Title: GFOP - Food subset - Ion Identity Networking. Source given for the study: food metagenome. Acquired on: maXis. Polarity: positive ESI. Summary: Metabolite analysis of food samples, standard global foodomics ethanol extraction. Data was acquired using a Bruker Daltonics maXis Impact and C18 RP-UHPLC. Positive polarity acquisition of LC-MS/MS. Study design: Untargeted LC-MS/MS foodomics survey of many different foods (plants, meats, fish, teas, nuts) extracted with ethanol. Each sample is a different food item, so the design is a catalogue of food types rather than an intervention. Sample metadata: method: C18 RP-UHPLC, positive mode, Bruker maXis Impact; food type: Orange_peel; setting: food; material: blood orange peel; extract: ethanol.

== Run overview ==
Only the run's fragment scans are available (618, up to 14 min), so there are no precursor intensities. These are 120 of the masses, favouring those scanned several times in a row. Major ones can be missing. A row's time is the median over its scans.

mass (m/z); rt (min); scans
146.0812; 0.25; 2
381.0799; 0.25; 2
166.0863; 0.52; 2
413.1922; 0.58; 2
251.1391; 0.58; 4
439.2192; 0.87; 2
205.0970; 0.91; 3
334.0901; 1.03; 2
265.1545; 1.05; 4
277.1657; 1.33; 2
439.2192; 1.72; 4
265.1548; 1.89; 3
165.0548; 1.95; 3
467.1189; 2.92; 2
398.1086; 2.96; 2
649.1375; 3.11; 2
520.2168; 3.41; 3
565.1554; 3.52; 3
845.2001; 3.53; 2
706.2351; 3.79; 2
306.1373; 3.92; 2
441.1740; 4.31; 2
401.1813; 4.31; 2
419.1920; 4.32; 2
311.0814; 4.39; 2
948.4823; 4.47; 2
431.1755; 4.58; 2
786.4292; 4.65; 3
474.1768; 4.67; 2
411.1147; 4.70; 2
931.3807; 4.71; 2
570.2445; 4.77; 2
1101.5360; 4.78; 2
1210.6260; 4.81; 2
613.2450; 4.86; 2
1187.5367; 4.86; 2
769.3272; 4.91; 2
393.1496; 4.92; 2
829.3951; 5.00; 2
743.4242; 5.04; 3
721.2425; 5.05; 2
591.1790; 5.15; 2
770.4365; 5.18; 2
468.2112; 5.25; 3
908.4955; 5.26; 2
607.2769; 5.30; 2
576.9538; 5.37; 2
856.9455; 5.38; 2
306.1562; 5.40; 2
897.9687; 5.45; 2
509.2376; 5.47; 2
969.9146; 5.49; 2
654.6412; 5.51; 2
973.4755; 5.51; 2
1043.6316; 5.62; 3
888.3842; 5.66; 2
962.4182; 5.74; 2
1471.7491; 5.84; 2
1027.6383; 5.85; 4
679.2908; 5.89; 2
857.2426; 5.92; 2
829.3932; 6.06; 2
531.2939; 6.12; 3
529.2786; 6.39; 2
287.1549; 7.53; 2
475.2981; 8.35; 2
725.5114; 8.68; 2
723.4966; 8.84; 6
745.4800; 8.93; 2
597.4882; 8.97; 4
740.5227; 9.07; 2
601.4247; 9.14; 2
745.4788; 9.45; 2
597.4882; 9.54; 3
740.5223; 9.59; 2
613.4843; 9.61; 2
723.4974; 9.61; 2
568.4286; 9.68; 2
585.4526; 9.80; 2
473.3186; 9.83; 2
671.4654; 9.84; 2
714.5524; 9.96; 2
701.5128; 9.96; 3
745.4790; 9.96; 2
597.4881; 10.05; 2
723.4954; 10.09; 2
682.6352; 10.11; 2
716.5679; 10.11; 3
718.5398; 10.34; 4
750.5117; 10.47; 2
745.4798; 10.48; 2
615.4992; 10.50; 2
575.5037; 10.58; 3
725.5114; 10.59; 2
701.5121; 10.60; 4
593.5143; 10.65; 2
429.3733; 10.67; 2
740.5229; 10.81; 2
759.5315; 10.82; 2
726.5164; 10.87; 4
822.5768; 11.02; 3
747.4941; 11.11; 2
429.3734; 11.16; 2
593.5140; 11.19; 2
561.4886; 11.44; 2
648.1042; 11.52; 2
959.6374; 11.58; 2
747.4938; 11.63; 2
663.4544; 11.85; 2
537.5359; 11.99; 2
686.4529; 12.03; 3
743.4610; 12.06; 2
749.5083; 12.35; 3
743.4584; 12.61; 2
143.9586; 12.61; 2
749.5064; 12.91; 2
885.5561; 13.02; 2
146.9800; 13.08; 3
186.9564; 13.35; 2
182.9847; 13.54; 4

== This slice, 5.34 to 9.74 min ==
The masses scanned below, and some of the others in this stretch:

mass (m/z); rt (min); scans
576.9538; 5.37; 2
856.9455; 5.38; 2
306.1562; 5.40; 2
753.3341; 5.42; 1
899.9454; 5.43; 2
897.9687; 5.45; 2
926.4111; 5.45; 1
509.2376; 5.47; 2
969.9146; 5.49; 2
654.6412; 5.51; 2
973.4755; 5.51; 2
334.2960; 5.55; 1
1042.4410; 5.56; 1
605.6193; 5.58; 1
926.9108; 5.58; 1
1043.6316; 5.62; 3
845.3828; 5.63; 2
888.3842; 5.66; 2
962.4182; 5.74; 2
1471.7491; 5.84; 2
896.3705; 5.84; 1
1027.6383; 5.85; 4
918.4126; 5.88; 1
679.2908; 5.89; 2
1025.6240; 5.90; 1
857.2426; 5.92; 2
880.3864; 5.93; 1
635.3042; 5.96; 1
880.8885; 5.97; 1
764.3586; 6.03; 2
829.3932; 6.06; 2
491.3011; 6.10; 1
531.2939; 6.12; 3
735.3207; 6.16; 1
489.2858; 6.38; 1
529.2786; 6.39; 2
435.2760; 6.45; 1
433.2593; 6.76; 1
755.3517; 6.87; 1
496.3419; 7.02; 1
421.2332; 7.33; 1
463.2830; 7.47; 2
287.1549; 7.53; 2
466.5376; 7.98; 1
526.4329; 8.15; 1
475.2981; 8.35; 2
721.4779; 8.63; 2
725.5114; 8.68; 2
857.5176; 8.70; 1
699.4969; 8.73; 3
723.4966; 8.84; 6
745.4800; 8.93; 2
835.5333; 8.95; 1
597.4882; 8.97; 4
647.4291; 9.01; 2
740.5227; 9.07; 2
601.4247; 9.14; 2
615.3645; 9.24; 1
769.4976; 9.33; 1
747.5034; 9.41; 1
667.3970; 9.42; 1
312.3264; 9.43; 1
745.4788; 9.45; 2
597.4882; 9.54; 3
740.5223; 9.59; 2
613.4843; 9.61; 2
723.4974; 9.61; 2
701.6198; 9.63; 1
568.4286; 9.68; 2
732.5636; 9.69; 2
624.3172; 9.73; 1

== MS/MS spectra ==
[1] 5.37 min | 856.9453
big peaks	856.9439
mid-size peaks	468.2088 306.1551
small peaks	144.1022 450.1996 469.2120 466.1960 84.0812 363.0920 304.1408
Small ions: 144.1022 C7H14NO2+, 84.0812 C5H10N+. Often a marker: 84.0812 (lysine or pipecolate immonium); isomers are possible.

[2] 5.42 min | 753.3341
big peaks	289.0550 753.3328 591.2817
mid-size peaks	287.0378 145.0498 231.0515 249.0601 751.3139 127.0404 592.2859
Mass differences fit C6H10O5 to 591.2817.

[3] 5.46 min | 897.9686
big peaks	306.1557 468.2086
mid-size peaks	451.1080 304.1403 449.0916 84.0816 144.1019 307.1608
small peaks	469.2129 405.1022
Small ions: 84.0816 C5H10N+. Often a marker: 84.0816 (lysine or pipecolate immonium); isomers are possible.

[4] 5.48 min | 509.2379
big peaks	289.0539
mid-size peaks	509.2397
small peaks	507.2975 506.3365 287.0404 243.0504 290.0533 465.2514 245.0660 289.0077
C24H38NaO10+; most likely C24H38O10 as [M+Na]+. No structure assigned. Estimated probability 0.96.
Peaks: 243.0504 C10H11O7+; 245.0660 C10H13O7+; 287.0404 C11H11O9+; 289.0539 C9H14NaO9+; 509.2397 precursor

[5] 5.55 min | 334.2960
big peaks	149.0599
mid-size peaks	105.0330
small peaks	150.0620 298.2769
Tentative composition C18H40NO4+.

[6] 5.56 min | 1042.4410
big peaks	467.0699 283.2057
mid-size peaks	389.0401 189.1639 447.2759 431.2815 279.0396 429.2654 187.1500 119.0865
Small ions: 119.0865 C9H11+.

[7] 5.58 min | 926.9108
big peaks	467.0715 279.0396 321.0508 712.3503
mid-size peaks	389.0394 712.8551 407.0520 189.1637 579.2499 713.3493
Not annotated.

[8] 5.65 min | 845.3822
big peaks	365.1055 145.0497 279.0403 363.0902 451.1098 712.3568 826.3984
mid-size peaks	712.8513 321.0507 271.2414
No annotation.

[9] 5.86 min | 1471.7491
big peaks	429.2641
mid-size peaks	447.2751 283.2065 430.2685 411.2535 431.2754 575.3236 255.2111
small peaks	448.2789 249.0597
Unknown.

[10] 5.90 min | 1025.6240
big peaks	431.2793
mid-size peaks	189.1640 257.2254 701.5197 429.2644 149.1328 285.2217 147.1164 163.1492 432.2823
Mass differences fit C12H20O10 to 701.5197. Small ions: 149.1328 C11H17+, 147.1164 C11H15+.

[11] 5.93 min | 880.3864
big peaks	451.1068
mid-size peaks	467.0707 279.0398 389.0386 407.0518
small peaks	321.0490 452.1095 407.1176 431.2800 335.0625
Unassigned.

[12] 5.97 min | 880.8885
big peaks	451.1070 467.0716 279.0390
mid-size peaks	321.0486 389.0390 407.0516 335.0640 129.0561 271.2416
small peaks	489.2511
No confident match or formula.

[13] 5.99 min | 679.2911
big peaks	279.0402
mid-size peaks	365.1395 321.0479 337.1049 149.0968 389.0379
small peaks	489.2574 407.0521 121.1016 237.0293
Small ions: 149.0968 C10H13O+, 121.1016 C9H13+.

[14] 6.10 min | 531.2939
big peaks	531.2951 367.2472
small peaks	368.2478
Tentative formulas, best first: C28H44NaO8+, score 0.22.

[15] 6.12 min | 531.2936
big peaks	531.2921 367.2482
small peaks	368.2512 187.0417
C28H44NaO8+; most likely C28H44O8 as [M+Na]+. No structure assigned. This ion alone may not settle the call. Estimated probability 0.87.
Peaks: 367.2482 C21H35O5+; 531.2921 precursor

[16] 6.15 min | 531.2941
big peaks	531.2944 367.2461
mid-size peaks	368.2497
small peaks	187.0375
C28H44NaO8+; most likely C28H44O8 as [M+Na]+. No structure assigned. This ion alone may not settle the call. Estimated probability 0.76.
Peaks: 187.0375 C9H8NaO3+; 531.2944 precursor

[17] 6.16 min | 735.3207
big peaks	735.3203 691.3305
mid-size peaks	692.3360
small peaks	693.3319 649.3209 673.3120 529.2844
C35H52NaO15+; most likely C35H52O15 as [M+Na]+. No structure assigned. Estimated probability 0.83.
Peaks: 529.2844 C23H45O13+; 649.3209 C32H50NaO12+; 691.3305 C34H52NaO13+; 735.3203 precursor

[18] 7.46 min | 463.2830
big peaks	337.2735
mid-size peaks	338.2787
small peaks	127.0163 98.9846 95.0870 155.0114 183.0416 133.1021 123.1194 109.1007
Tentatively CCCCCC=CCC=CCCCCCCCC(=O)OCC(O)COP(=O)(O)OCC or a related isomer (C23H43O7P, [M+H]+). Estimated probability 0.53. Likely class: Glycerophospholipids.
Chance of each structure for C23H43O7P [M+H]+: CCCCCC=CCC=CCCCCCCCC(=O)OCC(O)COP(=O)(O)OCC 41%; CCCCCC=CCC=CCCCCCCCC(=O)OC(CO)COP(=O)(O)OCC (in silico) 5%; not listed 54%
Peaks: 98.9846 H4O4P+; 109.1007 C8H13+; 127.0163 C2H8O4P+; 133.1021 C10H13+; 155.0114 C3H8O5P+; 183.0416 C5H12O5P+; 337.2735 C21H37O3+

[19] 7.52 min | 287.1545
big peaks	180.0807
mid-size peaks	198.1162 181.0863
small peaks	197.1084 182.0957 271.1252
Tentative composition C20H19N2+. A better scan would help confirm this. Estimated probability 0.71.
Peaks: 180.0807 C13H10N+; 182.0957 C13H12N+; 197.1084 C13H13N2+; 198.1162 C13H14N2+•

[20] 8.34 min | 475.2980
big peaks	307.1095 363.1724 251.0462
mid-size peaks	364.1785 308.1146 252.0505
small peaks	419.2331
C28H44O4P+; most likely C28H43O4P as [M+H]+. No structure assigned. Estimated probability 0.90. Likely class: Organic phosphoric acids and derivatives.
Peaks: 251.0462 C12H12O4P+; 307.1095 C16H20O4P+; 363.1724 C20H28O4P+; 419.2331 C24H36O4P+

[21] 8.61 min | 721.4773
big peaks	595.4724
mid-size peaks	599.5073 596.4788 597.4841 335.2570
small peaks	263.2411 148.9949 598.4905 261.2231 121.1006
Likely CCC=CCC=CCC=CCCCCCCCC(=O)OC(COC(=O)CCCCCCCCCCCCCCC)COP(=O)(O)OCC or a close isomer (C39H71O8P, [M+Na]+). Estimated probability 0.88. Likely class: Glycerophospholipids.
Chance of each structure for C39H71O8P [M+Na]+: CCC=CCC=CCC=CCCCCCCCC(=O)OC(COC(=O)CCCCCCCCCCCCCCC)COP(=O)(O)OCC 21%; CCCC=CCC=CCCCCCCCC(=O)OC(COC(=O)CCCCCCCC=CCCCCCCCC)COP(=O)(O)OCC 4%; CCC=CCC=CCC=CCCCCCCCCCC(=O)OC(COC(=O)CCCCCCCCCCCCC)COP(=O)(O)OCC 3%; not listed 72%
Peaks: 121.1006 C9H13+; 597.4841 C37H66NaO4+; 598.4905 C37H67NaO4+•

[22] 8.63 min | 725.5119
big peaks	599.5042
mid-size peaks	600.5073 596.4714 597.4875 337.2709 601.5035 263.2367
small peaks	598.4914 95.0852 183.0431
C41H74O8P+; most likely C41H73O8P as [M+H]+. No structure assigned. Estimated probability 0.94.
Peaks: 95.0852 C7H11+; 183.0431 C12H7O2+; 263.2367 C18H31O+; 599.5042 C39H67O4+

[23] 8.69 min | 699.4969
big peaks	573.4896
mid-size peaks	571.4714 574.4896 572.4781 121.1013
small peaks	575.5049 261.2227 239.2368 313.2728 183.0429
C39H72O8P+; most likely C39H71O8P as [M+H]+. No structure assigned. Estimated probability 0.94. Likely class: Glycerophospholipids.
Peaks: 121.1013 C9H13+; 239.2368 C16H31O+; 261.2227 C18H29O+; 313.2728 C19H37O3+; 571.4714 C37H63O4+; 572.4781 C37H64O4+•; 573.4896 C37H65O4+; 575.5049 C37H67O4+

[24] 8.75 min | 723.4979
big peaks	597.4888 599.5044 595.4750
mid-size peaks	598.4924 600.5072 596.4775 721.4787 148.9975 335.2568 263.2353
C41H72O8P+; most likely C41H71O8P as [M+H]+. No structure assigned. A better scan would help confirm this. Estimated probability 0.86.
Peaks: 335.2568 C21H35O3+; 595.4750 C39H63O4+; 599.5044 C39H67O4+

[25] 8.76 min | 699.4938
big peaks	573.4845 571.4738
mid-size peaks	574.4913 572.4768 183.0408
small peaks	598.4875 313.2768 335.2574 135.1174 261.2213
C39H72O8P+; most likely C39H71O8P as [M+H]+. No structure assigned.

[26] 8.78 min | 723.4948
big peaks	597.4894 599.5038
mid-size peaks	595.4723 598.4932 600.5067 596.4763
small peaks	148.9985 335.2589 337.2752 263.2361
C41H72O8P+; most likely C41H71O8P as [M+H]+. No structure assigned. A better scan would help confirm this. Estimated probability 0.91.
Chance of each structure for C41H71O8P [M+H]+: CCC=CCC=CCC=CCCCCCCCC(=O)OC(COC(=O)CCCCCCCC=CCC=CCCCCC)COP(=O)(O)OCC 42%; not listed 58%
Peaks: 263.2361 C18H31O+; 335.2589 C21H35O3+; 337.2752 C21H37O3+; 597.4894 C39H65O4+; 599.5038 C39H67O4+

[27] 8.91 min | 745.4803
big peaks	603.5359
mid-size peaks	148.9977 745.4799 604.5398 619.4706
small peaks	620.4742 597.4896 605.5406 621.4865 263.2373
C41H71NaO8P+; most likely C41H71O8P as [M+Na]+. No structure assigned. Estimated probability 0.81.
Chance of each structure for C41H71O8P [M+Na]+: CCC=CCC=CCC=CCCCCCCCC(=O)OC(COC(=O)CCCCCCCC=CCC=CCCCCC)COP(=O)(O)OCC 44%; CCC=CCC=CCC=CCCCCCCCCCC(=O)OC(COC(=O)CCCCCCCC=CCC=CCCC)COP(=O)(O)OCC 6%; not listed 50%
Peaks: 148.9977 C2H7NaO4P+; 263.2373 C18H31O+; 597.4896 C39H65O4+; 603.5359 C39H71O4+; 621.4865 C39H66NaO4+; 745.4799 precursor

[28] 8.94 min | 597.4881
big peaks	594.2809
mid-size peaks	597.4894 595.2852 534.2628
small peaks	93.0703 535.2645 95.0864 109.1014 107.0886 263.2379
Tentative composition C39H65O4+. A better scan would help confirm this. Much of the strong signal is not assigned to this ion.

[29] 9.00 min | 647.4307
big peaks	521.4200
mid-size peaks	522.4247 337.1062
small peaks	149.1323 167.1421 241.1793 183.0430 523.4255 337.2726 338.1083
C34H64O9P+; most likely C34H63O9P as [M+H]+. No structure assigned. Estimated probability 0.74.
Chance of each structure for C34H63O9P [M+H]+: CCCCCC=CCC=CCCCCCCCC(=O)OC(COC(=O)CCCCCCCCCCO)COP(=O)(O)OCC (in silico) 11%; CCCCCC=CCC=CCCCCCCCC(=O)OCC(COP(=O)(O)OCC)OC(=O)CCCCCCCCCCO (in silico) 5%; not listed 84%
Peaks: 149.1323 C11H17+; 241.1793 C14H25O3+; 337.2726 C21H37O3+; 521.4200 C32H57O5+

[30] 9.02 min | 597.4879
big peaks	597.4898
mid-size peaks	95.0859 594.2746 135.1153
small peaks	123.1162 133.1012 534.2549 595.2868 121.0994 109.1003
Ion formula C39H65O4+; adduct and structure open. A better scan would help confirm this.

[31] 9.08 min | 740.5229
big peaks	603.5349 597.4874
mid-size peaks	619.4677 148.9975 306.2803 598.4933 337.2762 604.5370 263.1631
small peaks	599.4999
C41H75NO8P+; most likely C41H74NO8P as [M+H]+. No structure assigned. Estimated probability 0.74.
Peaks: 263.1631 C16H23O3+; 306.2803 C20H36NO+; 603.5349 C39H71O4+; 619.4677 C34H68O7P+

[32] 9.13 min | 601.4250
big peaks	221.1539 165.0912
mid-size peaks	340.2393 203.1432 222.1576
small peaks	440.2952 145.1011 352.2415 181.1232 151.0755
Tentative composition C40H57O4+. Estimated probability 0.79.
Peaks: 145.1011 C11H13+; 151.0755 C9H11O2+; 165.0912 C10H13O2+; 181.1232 C11H17O2+; 203.1432 C14H19O+; 221.1539 C14H21O2+; 340.2393 C23H32O2+•; 352.2415 C24H32O2+•

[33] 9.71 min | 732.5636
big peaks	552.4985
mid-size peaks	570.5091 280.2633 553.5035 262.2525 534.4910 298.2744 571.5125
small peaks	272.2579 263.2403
C40H78NO10+; most likely C40H77NO10 as [M+H]+. No structure assigned. Estimated probability 0.99.
Peaks: 262.2525 C18H32N+; 272.2579 C16H34NO2+; 280.2633 C18H34NO+; 298.2744 C18H36NO2+; 534.4910 C34H64NO3+; 552.4985 C34H66NO4+; 570.5091 C34H68NO5+

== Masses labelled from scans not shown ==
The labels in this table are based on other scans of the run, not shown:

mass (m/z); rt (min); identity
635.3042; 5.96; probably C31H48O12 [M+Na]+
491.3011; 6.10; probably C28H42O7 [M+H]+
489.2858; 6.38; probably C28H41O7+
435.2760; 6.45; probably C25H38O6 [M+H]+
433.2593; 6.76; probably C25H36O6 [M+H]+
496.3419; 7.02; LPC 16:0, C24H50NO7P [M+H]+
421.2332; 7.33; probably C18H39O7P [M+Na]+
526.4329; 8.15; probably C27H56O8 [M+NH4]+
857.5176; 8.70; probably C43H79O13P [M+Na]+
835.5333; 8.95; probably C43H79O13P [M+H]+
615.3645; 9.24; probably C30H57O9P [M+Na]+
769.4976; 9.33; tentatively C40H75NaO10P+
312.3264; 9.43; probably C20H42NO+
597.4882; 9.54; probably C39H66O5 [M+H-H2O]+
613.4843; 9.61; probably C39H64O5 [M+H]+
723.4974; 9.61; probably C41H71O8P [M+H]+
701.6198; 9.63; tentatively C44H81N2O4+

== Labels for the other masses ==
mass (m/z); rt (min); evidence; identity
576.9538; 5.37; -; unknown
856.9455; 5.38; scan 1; unknown
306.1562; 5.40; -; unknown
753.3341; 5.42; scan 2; unknown
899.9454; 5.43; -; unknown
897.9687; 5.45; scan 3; unknown
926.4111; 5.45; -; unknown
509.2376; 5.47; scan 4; probably C24H38O10 [M+Na]+
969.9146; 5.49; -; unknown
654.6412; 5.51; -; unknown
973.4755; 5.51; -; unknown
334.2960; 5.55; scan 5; tentatively C18H40NO4+
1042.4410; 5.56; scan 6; unknown
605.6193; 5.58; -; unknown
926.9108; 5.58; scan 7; unknown
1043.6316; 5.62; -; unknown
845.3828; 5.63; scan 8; unknown
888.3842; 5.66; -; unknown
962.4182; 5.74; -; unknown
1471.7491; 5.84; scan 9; unknown
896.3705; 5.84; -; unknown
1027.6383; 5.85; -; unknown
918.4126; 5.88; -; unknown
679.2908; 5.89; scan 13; unknown
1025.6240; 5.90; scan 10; unknown
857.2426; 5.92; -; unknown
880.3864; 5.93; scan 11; unknown
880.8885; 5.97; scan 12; unknown
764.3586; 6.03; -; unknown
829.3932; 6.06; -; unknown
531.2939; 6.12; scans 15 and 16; probably C28H44O8 [M+Na]+
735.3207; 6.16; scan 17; probably C35H52O15 [M+Na]+
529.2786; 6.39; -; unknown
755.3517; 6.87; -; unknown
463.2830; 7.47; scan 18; tentatively CCCCCC=CCC=CCCCCCCCC(=O)OCC(O)COP(=O)(O)OCC or an isomer, C23H43O7P [M+H]+
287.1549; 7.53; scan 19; tentatively C20H19N2+
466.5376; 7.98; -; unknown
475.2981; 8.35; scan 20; probably C28H43O4P [M+H]+
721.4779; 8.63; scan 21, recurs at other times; likely CCC=CCC=CCC=CCCCCCCCC(=O)OC(COC(=O)CCCCCCCCCCCCCCC)COP(=O)(O)OCC or an isomer, C39H71O8P [M+Na]+ (perhaps background, or a peak's tail)
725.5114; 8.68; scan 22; probably C41H73O8P [M+H]+
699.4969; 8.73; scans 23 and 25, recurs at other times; probably C39H71O8P [M+H]+ (perhaps background, or a peak's tail)
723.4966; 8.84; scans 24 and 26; probably C41H71O8P [M+H]+
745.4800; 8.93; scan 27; probably C41H71O8P [M+Na]+
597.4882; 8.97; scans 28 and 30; tentatively C39H65O4+ (the spectrum may be mixed)
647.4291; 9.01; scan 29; probably C34H63O9P [M+H]+
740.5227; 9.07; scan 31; probably C41H74NO8P [M+H]+
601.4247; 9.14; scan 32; tentatively C40H57O4+
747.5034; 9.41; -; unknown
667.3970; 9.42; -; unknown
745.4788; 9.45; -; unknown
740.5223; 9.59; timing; probably [M+NH4]+ of the molecule that gives 723.4974 (C41H71O8P)
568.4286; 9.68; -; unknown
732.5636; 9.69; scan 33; probably C40H77NO10 [M+H]+
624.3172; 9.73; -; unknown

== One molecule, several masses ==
- At 9.61 min, 2 masses probably come from one molecule, C41H71O8P: 723.4974 [M+H]+ and 740.5223 [M+NH4]+.